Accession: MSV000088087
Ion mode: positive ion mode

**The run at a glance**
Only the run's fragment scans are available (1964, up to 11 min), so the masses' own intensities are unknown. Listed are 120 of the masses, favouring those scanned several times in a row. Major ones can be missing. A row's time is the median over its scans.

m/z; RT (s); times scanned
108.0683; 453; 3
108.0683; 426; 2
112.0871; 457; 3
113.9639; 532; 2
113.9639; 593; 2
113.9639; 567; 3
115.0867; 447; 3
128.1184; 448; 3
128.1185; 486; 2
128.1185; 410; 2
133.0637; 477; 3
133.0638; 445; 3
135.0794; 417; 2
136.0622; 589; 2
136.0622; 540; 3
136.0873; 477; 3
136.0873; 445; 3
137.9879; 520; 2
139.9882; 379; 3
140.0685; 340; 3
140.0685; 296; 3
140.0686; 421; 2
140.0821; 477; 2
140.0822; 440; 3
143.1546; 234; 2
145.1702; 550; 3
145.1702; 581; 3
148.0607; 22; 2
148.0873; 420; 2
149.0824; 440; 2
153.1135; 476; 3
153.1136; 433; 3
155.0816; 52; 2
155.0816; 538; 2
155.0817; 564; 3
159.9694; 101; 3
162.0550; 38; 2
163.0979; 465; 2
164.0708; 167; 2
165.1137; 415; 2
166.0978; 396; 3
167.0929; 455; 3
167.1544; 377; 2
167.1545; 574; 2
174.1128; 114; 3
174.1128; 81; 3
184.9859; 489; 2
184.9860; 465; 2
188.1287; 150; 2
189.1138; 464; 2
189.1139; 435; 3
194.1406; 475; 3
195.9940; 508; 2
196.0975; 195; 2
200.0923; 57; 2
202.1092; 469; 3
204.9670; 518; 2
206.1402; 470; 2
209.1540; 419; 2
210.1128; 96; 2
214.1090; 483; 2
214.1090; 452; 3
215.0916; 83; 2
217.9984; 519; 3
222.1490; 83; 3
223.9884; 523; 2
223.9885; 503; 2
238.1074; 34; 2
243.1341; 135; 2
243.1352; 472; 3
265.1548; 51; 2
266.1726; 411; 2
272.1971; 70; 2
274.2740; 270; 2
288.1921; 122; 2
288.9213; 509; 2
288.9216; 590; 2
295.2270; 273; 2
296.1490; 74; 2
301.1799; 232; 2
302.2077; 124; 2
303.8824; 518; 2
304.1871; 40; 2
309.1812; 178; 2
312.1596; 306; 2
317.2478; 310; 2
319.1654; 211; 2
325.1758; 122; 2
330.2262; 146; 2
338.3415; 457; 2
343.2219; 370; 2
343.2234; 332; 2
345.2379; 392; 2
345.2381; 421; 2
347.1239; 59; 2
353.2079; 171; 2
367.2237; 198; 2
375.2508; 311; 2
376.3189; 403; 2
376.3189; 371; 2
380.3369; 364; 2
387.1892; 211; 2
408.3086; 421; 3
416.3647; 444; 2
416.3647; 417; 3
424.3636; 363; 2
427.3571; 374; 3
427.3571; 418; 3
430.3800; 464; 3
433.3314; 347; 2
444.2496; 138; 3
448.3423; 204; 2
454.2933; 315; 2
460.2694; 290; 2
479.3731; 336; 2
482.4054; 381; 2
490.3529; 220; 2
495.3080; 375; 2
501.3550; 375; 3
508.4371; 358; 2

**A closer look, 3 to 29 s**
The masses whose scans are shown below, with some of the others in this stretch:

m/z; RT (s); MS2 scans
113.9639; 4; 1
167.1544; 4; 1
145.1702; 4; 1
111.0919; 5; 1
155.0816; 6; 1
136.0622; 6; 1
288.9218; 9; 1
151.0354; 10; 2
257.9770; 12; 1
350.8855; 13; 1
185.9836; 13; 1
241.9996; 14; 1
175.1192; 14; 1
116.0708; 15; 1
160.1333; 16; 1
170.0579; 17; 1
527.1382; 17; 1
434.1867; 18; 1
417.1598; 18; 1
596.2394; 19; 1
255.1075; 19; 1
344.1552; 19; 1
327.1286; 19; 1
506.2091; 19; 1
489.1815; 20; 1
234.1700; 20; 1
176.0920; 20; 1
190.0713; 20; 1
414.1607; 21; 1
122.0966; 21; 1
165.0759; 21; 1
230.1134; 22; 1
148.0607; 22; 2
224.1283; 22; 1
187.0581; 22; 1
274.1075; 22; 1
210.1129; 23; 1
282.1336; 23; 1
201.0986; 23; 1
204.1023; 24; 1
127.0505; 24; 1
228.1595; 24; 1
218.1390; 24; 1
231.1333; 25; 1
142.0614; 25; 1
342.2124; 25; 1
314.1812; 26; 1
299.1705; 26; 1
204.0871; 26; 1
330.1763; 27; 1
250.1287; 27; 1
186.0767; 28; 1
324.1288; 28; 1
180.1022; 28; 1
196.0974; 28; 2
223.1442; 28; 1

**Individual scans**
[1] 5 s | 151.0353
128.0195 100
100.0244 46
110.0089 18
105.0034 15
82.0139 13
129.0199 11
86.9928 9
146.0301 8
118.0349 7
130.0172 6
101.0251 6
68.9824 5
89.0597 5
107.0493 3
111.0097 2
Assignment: Likely magnesium adduct ion: MgC5H7N2O2+.

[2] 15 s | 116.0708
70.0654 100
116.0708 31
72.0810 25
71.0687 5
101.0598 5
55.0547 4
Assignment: The ion is C5H10NO2+. May be an in-source fragment.
Annotated peaks:
- 70.0654 = C4H8N+ (CH2O2 lost)
- 72.0810 = C4H10N+ (CO2 lost)
- 116.0708 = precursor

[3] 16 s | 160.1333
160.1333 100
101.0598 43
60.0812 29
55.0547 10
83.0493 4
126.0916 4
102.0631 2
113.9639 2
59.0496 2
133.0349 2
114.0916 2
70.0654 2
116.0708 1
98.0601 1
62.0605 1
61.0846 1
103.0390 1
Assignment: The ion is C8H18NO2+.
Annotated peaks:
- 55.0547 = C4H7+
- 59.0496 = C3H7O+
- 60.0812 = C3H10N+
- 83.0493 = C5H7O+
- 101.0598 = C5H9O2+ (C3H9N lost)
- 126.0916 = C7H12NO+
- 160.1333 = precursor

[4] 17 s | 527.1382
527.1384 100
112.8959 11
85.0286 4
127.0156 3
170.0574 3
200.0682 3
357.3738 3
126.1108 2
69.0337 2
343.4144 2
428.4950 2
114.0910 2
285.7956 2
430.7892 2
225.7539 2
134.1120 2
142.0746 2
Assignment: Ion formula probably C18H32KO15+. This ion alone may not settle the call.

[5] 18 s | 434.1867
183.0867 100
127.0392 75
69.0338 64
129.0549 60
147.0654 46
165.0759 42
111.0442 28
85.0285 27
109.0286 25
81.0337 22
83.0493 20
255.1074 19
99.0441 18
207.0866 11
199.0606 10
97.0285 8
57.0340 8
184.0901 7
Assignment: C15H32NO13+; most likely C15H28O13 as [M+NH4]+. No structure assigned.
Annotated peaks:
- 57.0340 = C3H5O+
- 69.0338 = C4H5O+
- 81.0337 = C5H5O+
- 83.0493 = C5H7O+
- 85.0285 = C4H5O2+
- 97.0285 = C5H5O2+
- 99.0441 = C5H7O2+
- 109.0286 = C6H5O2+
- 111.0442 = C6H7O2+
- 127.0392 = C6H7O3+
- 129.0549 = C6H9O3+
- 147.0654 = C6H11O4+
- 165.0759 = C6H13O5+
- 183.0867 = C6H15O6+
- 199.0606 = C9H11O5+
- 207.0866 = C8H15O6+
- 255.1074 = C9H19O8+

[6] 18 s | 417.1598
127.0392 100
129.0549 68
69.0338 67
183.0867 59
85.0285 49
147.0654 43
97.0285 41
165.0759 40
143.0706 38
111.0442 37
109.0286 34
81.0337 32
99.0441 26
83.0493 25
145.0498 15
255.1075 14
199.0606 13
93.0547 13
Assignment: Comes out with scan 5, and the two masses fit one molecule, C15H28O13, as [M+NH4]+ there and [M+H]+ here. So this ion is probably C15H29O13+.
Annotated peaks:
- 69.0338 = C4H5O+
- 81.0337 = C5H5O+
- 83.0493 = C5H7O+
- 85.0285 = C4H5O2+
- 93.0547 = C3H9O3+
- 97.0285 = C5H5O2+
- 99.0441 = C5H7O2+
- 109.0286 = C6H5O2+
- 111.0442 = C6H7O2+
- 127.0392 = C6H7O3+
- 129.0549 = C6H9O3+
- 143.0706 = C7H11O3+
- 145.0498 = C6H9O4+
- 147.0654 = C6H11O4+
- 165.0759 = C6H13O5+
- 183.0867 = C6H15O6+
- 199.0606 = C9H11O5+
- 255.1075 = C9H19O8+

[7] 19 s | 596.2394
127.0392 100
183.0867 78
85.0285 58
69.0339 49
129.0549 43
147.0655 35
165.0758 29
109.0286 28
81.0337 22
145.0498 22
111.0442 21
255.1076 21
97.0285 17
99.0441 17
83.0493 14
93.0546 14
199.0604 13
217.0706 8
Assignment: Small ions: 165.0758 C6H13O5+, 147.0655 C6H11O4+, 145.0498 C6H9O4+, 129.0549 C6H9O3+, 127.0392 C6H7O3+, 111.0442 C6H7O2+, 109.0286 C6H5O2+, 99.0441 C5H7O2+, 97.0285 C5H5O2+, 93.0546 C3H9O3+, 85.0285 C4H5O2+, 83.0493 C5H7O+, 81.0337 C5H5O+, 69.0339 C4H5O+. Ranked ion formulas (unconfirmed): C34H34N3O7+ 0.19. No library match.

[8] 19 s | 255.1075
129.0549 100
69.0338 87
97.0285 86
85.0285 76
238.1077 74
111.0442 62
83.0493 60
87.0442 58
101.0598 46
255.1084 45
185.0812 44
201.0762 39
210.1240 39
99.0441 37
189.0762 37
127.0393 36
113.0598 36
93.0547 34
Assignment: Formula only (level 4): ion C9H19O8+; adduct uncertain.
Annotated peaks:
- 69.0338 = C4H5O+
- 83.0493 = C5H7O+
- 85.0285 = C4H5O2+
- 87.0442 = C4H7O2+
- 93.0547 = C3H9O3+
- 97.0285 = C5H5O2+
- 99.0441 = C5H7O2+
- 101.0598 = C5H9O2+
- 111.0442 = C6H7O2+
- 113.0598 = C6H9O2+
- 127.0393 = C6H7O3+
- 129.0549 = C6H9O3+
- 189.0762 = C8H13O5+
- 201.0762 = C9H13O5+ (3 H2O lost)
- 255.1084 = precursor

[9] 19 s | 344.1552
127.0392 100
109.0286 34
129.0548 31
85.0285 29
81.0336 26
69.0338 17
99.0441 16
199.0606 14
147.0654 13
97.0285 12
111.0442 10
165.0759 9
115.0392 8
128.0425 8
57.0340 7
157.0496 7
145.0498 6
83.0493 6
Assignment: C12H26NO10+; most likely C12H22O10 as [M+NH4]+. No structure assigned.
Annotated peaks:
- 57.0340 = C3H5O+
- 69.0338 = C4H5O+
- 81.0336 = C5H5O+
- 83.0493 = C5H7O+
- 85.0285 = C4H5O2+
- 97.0285 = C5H5O2+
- 99.0441 = C5H7O2+
- 109.0286 = C6H5O2+
- 111.0442 = C6H7O2+
- 115.0392 = C5H7O3+
- 127.0392 = C6H7O3+
- 129.0548 = C6H9O3+
- 145.0498 = C6H9O4+
- 147.0654 = C6H11O4+
- 157.0496 = C7H9O4+
- 165.0759 = C6H13O5+
- 199.0606 = C9H11O5+

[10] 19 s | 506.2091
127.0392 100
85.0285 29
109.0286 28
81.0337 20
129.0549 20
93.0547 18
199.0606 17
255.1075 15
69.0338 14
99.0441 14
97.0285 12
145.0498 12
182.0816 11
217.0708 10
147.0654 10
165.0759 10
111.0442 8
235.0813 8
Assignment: Ion formula probably C18H36NO15+.
Annotated peaks:
- 69.0338 = C4H5O+
- 81.0337 = C5H5O+
- 85.0285 = C4H5O2+
- 93.0547 = C3H9O3+
- 97.0285 = C5H5O2+
- 99.0441 = C5H7O2+
- 109.0286 = C6H5O2+
- 111.0442 = C6H7O2+
- 127.0392 = C6H7O3+
- 129.0549 = C6H9O3+
- 145.0498 = C6H9O4+
- 147.0654 = C6H11O4+
- 165.0759 = C6H13O5+
- 182.0816 = C9H12NO3+
- 199.0606 = C9H11O5+
- 217.0708 = C9H13O6+
- 235.0813 = C9H15O7+
- 255.1075 = C9H19O8+

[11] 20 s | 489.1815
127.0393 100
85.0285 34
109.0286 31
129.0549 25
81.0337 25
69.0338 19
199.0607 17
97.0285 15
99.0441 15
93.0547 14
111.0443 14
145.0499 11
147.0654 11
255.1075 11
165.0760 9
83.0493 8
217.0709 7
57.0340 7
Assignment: The ion is C18H33O15+.
Annotated peaks:
- 57.0340 = C3H5O+
- 69.0338 = C4H5O+
- 81.0337 = C5H5O+
- 83.0493 = C5H7O+
- 85.0285 = C4H5O2+
- 93.0547 = C3H9O3+
- 97.0285 = C5H5O2+
- 99.0441 = C5H7O2+
- 109.0286 = C6H5O2+
- 111.0443 = C6H7O2+
- 127.0393 = C6H7O3+
- 129.0549 = C6H9O3+
- 145.0499 = C6H9O4+
- 147.0654 = C6H11O4+
- 165.0760 = C6H13O5+
- 199.0607 = C9H11O5+
- 217.0709 = C9H13O6+
- 255.1075 = C9H19O8+

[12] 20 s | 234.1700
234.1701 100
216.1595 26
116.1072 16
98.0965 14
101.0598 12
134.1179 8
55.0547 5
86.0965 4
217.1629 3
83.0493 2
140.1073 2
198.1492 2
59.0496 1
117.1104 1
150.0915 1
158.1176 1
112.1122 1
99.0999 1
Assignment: C11H24NO4+; most likely C11H23NO4 as [M+H]+. No structure assigned.
Structure candidates for C11H23NO4 [M+H]+, most likely first:
- CC(O)CN(CCCCC(=O)O)CC(C)O (in silico) (0.11)
- not listed (0.89)
Annotated peaks:
- 55.0547 = C4H7+
- 59.0496 = C3H7O+
- 83.0493 = C5H7O+
- 86.0965 = C5H12N+
- 98.0965 = C6H12N+
- 101.0598 = C5H9O2+
- 112.1122 = C7H14N+
- 116.1072 = C6H14NO+
- 134.1179 = C6H16NO2+
- 140.1073 = C8H14NO+
- 150.0915 = C9H12NO+
- 158.1176 = C8H16NO2+ (C3H8O2 lost)
- 198.1492 = C11H20NO2+ (2 H2O lost)
- 216.1595 = C11H22NO3+ (H2O lost)
- 234.1701 = precursor

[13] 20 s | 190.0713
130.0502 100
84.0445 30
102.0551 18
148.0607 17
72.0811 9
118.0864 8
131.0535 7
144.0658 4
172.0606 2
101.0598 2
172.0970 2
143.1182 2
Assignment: Level 2: N-acetyl-dl-glutamic acid | C7H11NO5 | [M+H]+ | OC(=O)C(CCC(=O)O)NC(C)=O.
Annotated peaks:
- 72.0811 = C4H10N+
- 84.0445 = C4H6NO+
- 101.0598 = C5H9O2+ (C2H3NO3 lost)
- 102.0551 = C4H8NO2+ (C3H4O3 lost)
- 118.0864 = C5H12NO2+ (C2O3 lost)
- 130.0502 = C5H8NO3+ (*CC(NC(C)=O)C(=O)O)
- 144.0658 = C6H10NO3+ (CH2O2 lost)
- 148.0607 = C5H10NO4+ (C2H2O lost)
- 172.0606 = C7H10NO4+ (H2O lost)

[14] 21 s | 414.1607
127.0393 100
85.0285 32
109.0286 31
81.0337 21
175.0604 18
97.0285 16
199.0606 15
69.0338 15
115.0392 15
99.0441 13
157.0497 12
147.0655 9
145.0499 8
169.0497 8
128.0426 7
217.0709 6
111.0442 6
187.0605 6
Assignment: C15H28NO12+; most likely C15H24O12 as [M+NH4]+. No structure assigned.
Annotated peaks:
- 69.0338 = C4H5O+
- 81.0337 = C5H5O+
- 85.0285 = C4H5O2+
- 97.0285 = C5H5O2+
- 99.0441 = C5H7O2+
- 109.0286 = C6H5O2+
- 111.0442 = C6H7O2+
- 115.0392 = C5H7O3+
- 127.0393 = C6H7O3+
- 145.0499 = C6H9O4+
- 147.0655 = C6H11O4+
- 157.0497 = C7H9O4+
- 169.0497 = C8H9O4+
- 175.0604 = C7H11O5+
- 187.0605 = C8H11O5+
- 199.0606 = C9H11O5+
- 217.0709 = C9H13O6+

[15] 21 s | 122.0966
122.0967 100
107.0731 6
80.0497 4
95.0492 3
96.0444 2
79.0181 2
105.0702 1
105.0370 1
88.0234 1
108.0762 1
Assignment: C8H12N+; most likely C8H11N as [M+H]+. No structure assigned.
Structure candidates for C8H11N [M+H]+, most likely first:
- 3,5-Xylidine, Cc1cc(C)cc(N)c1 (0.18)
- 3,4-Dimethylaniline, Cc1ccc(N)cc1C (0.04)
- not listed (0.78)
Annotated peaks:
- 80.0497 = C5H6N+ (C3H6 lost)
- 105.0702 = C8H9+ (NH3 lost)
- 107.0731 = C7H9N+•
- 122.0967 = precursor

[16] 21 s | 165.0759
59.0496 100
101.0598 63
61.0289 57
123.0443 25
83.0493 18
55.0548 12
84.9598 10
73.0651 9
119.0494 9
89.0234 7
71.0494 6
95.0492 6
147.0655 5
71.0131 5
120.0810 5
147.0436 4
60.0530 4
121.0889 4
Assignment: The ion is C6H13O5+.
Annotated peaks:
- 55.0548 = C4H7+
- 59.0496 = C3H7O+
- 61.0289 = C2H5O2+
- 71.0131 = C3H3O2+
- 71.0494 = C4H7O+ (C2H6O4 lost)
- 73.0651 = C4H9O+ (C2H4O4 lost)
- 83.0493 = C5H7O+
- 89.0234 = C3H5O3+ (C3H8O2 lost)
- 101.0598 = C5H9O2+ (CH2O2 + H2O lost)
- 147.0655 = C6H11O4+ (H2O lost)

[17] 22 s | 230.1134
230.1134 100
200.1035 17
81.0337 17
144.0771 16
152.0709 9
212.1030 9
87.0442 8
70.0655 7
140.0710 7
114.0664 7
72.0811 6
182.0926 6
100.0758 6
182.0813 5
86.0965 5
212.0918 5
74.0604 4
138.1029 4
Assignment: The ion is C9H16N3O4+.
Annotated peaks:
- 70.0655 = C4H8N+
- 72.0811 = C4H10N+
- 74.0604 = C3H8NO+
- 81.0337 = C5H5O+
- 86.0965 = C5H12N+
- 87.0442 = C4H7O2+
- 100.0758 = C5H10NO+
- 114.0664 = C4H8N3O+
- 138.1029 = C7H12N3+ (C2H4O4 lost)
- 140.0710 = C7H10NO2+ (C2H6N2O2 lost)
- 144.0771 = C5H10N3O2+ (C4H6O2 lost)
- 152.0709 = C8H10NO2+ (CH6N2O2 lost)
- 182.0926 = C8H12N3O2+ (CH4O2 lost)
- 200.1035 = C8H14N3O3+ (CH2O lost)
- 212.1030 = C9H14N3O3+ (H2O lost)
- 230.1134 = precursor

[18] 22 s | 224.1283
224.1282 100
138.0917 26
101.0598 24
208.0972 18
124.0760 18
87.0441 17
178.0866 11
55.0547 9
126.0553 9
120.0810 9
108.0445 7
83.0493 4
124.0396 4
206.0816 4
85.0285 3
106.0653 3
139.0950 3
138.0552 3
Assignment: The ion is C12H18NO3+.
Annotated peaks:
- 55.0547 = C4H7+
- 83.0493 = C5H7O+
- 85.0285 = C4H5O2+
- 87.0441 = C4H7O2+
- 101.0598 = C5H9O2+
- 106.0653 = C7H8N+
- 108.0445 = C6H6NO+
- 120.0810 = C8H10N+
- 124.0396 = C6H6NO2+
- 124.0760 = C7H10NO+
- 126.0553 = C6H8NO2+ (C6H10O lost)
- 138.0552 = C7H8NO2+ (C5H10O lost)
- 138.0917 = C8H12NO+ (C4H6O2 lost)
- 178.0866 = C10H12NO2+ (C2H6O lost)
- 208.0972 = C11H14NO3+ (CH4 lost)
- 224.1282 = precursor

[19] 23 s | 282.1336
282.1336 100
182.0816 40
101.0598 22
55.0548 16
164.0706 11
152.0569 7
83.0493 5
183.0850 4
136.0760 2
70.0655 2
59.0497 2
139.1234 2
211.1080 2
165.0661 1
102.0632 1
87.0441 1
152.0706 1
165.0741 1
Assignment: C14H20NO5+; most likely C14H19NO5 as [M+H]+. No structure assigned. A better scan would help confirm this.
Annotated peaks:
- 55.0548 = C4H7+
- 59.0497 = C3H7O+
- 70.0655 = C4H8N+
- 83.0493 = C5H7O+
- 101.0598 = C5H9O2+
- 136.0760 = C8H10NO+
- 164.0706 = C9H10NO2+
- 182.0816 = C9H12NO3+
- 282.1336 = precursor

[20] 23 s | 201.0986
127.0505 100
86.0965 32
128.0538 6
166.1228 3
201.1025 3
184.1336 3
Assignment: Ion formula probably C7H13N4O3+.
Annotated peaks:
- 86.0965 = C5H12N+
- 127.0505 = C5H7N2O2+ (C2H6N2O lost)

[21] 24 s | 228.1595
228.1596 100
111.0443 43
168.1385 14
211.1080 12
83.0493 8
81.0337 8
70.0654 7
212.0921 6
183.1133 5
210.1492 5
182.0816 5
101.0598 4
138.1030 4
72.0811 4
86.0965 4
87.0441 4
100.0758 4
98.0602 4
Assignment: C12H22NO3+; most likely C12H21NO3 as [M+H]+. No structure assigned.
Annotated peaks:
- 70.0654 = C4H8N+
- 72.0811 = C4H10N+
- 81.0337 = C5H5O+
- 83.0493 = C5H7O+
- 86.0965 = C5H12N+
- 87.0441 = C4H7O2+
- 98.0602 = C5H8NO+
- 100.0758 = C5H10NO+
- 101.0598 = C5H9O2+
- 111.0443 = C6H7O2+
- 168.1385 = C10H18NO+ (C2H4O2 lost)
- 210.1492 = C12H20NO2+ (H2O lost)
- 228.1596 = precursor

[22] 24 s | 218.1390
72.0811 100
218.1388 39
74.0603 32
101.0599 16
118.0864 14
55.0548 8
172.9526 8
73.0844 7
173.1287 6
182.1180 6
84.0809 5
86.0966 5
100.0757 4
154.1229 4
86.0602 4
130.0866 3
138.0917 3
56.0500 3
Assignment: The ion is C10H20NO4+. Likely class: Carboxylic acids and derivatives.
Annotated peaks:
- 55.0548 = C4H7+
- 72.0811 = C4H10N+
- 74.0603 = C3H8NO+
- 84.0809 = C5H10N+
- 86.0966 = C5H12N+
- 101.0599 = C5H9O2+
- 118.0864 = C5H12NO2+
- 182.1180 = C10H16NO2+ (2 H2O lost)
- 218.1388 = precursor

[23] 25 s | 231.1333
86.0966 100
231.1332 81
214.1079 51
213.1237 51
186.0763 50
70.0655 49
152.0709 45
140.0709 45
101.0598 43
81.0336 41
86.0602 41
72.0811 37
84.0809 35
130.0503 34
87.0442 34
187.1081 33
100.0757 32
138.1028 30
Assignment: Ion formula probably C10H19N2O4+. A better scan would help confirm this.
Annotated peaks:
- 70.0655 = C4H8N+
- 72.0811 = C4H10N+
- 81.0336 = C5H5O+
- 84.0809 = C5H10N+
- 86.0602 = C4H8NO+
- 86.0966 = C5H12N+
- 87.0442 = C4H7O2+
- 100.0757 = C5H10NO+
- 101.0598 = C5H9O2+
- 130.0503 = C5H8NO3+
- 140.0709 = C7H10NO2+ (C3H9NO2 lost)
- 152.0709 = C8H10NO2+
- 186.0763 = C8H12NO4+ (C2H7N lost)
- 187.1081 = C8H15N2O3+ (C2H4O lost)
- 213.1237 = C10H17N2O3+ (H2O lost)
- 214.1079 = C10H16NO4+ (NH3 lost)
- 231.1332 = precursor

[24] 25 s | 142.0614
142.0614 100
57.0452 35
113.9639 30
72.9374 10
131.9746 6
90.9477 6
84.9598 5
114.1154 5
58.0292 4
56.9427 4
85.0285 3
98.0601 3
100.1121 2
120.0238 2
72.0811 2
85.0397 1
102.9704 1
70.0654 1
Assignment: Small ions: 98.0601 C5H8NO+, 85.0285 C4H5O2+, 58.0292 C2H4NO+, 57.0452 C2H5N2+. Formula: undetermined. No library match.

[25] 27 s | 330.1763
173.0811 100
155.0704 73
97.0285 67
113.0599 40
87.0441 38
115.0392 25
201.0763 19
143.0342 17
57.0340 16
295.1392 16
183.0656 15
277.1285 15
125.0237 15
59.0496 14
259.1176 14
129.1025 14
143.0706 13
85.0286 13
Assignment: C12H28NO9+; most likely C12H24O9 as [M+NH4]+. No structure assigned.
Annotated peaks:
- 57.0340 = C3H5O+
- 59.0496 = C3H7O+
- 85.0286 = C4H5O2+
- 87.0441 = C4H7O2+
- 97.0285 = C5H5O2+
- 113.0599 = C6H9O2+
- 115.0392 = C5H7O3+
- 125.0237 = C6H5O3+
- 143.0342 = C6H7O4+
- 143.0706 = C7H11O3+
- 155.0704 = C8H11O3+
- 173.0811 = C8H13O4+
- 183.0656 = C9H11O4+
- 201.0763 = C9H13O5+
- 259.1176 = C12H19O6+
- 277.1285 = C12H21O7+ (2 H2O + NH3 lost)
- 295.1392 = C12H23O8+ (H2O + NH3 lost)

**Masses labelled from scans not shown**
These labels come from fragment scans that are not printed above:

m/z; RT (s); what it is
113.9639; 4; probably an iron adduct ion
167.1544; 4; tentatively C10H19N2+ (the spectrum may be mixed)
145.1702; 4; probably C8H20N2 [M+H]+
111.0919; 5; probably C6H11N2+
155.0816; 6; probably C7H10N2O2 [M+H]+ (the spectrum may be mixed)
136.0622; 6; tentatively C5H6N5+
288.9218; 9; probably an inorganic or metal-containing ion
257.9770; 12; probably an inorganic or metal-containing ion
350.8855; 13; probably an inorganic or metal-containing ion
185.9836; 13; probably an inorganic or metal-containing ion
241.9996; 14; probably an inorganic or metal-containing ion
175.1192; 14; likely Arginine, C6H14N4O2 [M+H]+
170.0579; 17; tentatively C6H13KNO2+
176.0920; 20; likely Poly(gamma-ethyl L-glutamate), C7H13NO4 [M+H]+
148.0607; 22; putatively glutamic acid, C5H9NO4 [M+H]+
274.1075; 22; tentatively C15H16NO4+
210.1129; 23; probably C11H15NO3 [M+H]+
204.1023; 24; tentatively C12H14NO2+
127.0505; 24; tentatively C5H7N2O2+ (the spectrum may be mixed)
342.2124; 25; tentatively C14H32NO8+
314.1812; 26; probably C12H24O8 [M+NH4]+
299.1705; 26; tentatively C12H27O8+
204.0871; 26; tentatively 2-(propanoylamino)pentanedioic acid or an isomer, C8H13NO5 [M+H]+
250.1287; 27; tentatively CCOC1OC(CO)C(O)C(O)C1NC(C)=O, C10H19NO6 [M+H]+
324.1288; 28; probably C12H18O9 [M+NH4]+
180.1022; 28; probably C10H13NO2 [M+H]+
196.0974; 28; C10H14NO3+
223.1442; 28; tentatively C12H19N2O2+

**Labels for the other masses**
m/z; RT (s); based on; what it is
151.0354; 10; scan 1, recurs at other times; probably a magnesium adduct ion (perhaps background, or a peak's tail)
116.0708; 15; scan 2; C5H10NO2+
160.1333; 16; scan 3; C8H18NO2+
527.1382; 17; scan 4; tentatively C18H32KO15+
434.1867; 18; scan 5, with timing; probably [M+NH4]+ of the molecule that gives 417.1598 (C15H28O13)
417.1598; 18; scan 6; probably C15H28O13 [M+H]+
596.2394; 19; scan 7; unlabelled
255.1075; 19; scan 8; C9H19O8+
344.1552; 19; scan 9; probably C12H22O10 [M+NH4]+
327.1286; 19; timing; probably [M+H]+ of the molecule that gives 344.1552 (C12H22O10)
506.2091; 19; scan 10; tentatively C18H36NO15+
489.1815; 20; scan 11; C18H33O15+
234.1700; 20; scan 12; probably C11H23NO4 [M+H]+
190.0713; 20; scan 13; putatively N-acetyl-dl-glutamic acid, C7H11NO5 [M+H]+
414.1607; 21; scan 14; probably C15H24O12 [M+NH4]+
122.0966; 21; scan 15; probably C8H11N [M+H]+
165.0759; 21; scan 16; C6H13O5+
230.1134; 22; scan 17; C9H16N3O4+
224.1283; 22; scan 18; C12H18NO3+
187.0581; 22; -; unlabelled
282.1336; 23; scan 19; probably C14H19NO5 [M+H]+
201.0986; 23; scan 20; tentatively C7H13N4O3+
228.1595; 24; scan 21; probably C12H21NO3 [M+H]+
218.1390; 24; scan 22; C10H20NO4+
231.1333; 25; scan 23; tentatively C10H19N2O4+
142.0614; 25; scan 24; unlabelled
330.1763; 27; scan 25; probably C12H24O9 [M+NH4]+
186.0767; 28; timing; probably [M+H-H2O]+ of the molecule that gives 204.0871 (tentatively 2-(propanoylamino)pentanedioic acid or an isomer)

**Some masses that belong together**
- At 18 s, 2 masses probably come from one molecule, C15H28O13: 417.1598 [M+H]+ and 434.1867 [M+NH4]+.
- At 19 s, 2 masses probably come from one molecule, C12H22O10: 344.1552 [M+NH4]+ and 327.1286 [M+H]+.
- At 26 s, 2 masses probably come from one molecule, tentatively 2-(propanoylamino)pentanedioic acid or an isomer (C8H13NO5): 204.0871 [M+H]+ and 186.0767 [M+H-H2O]+.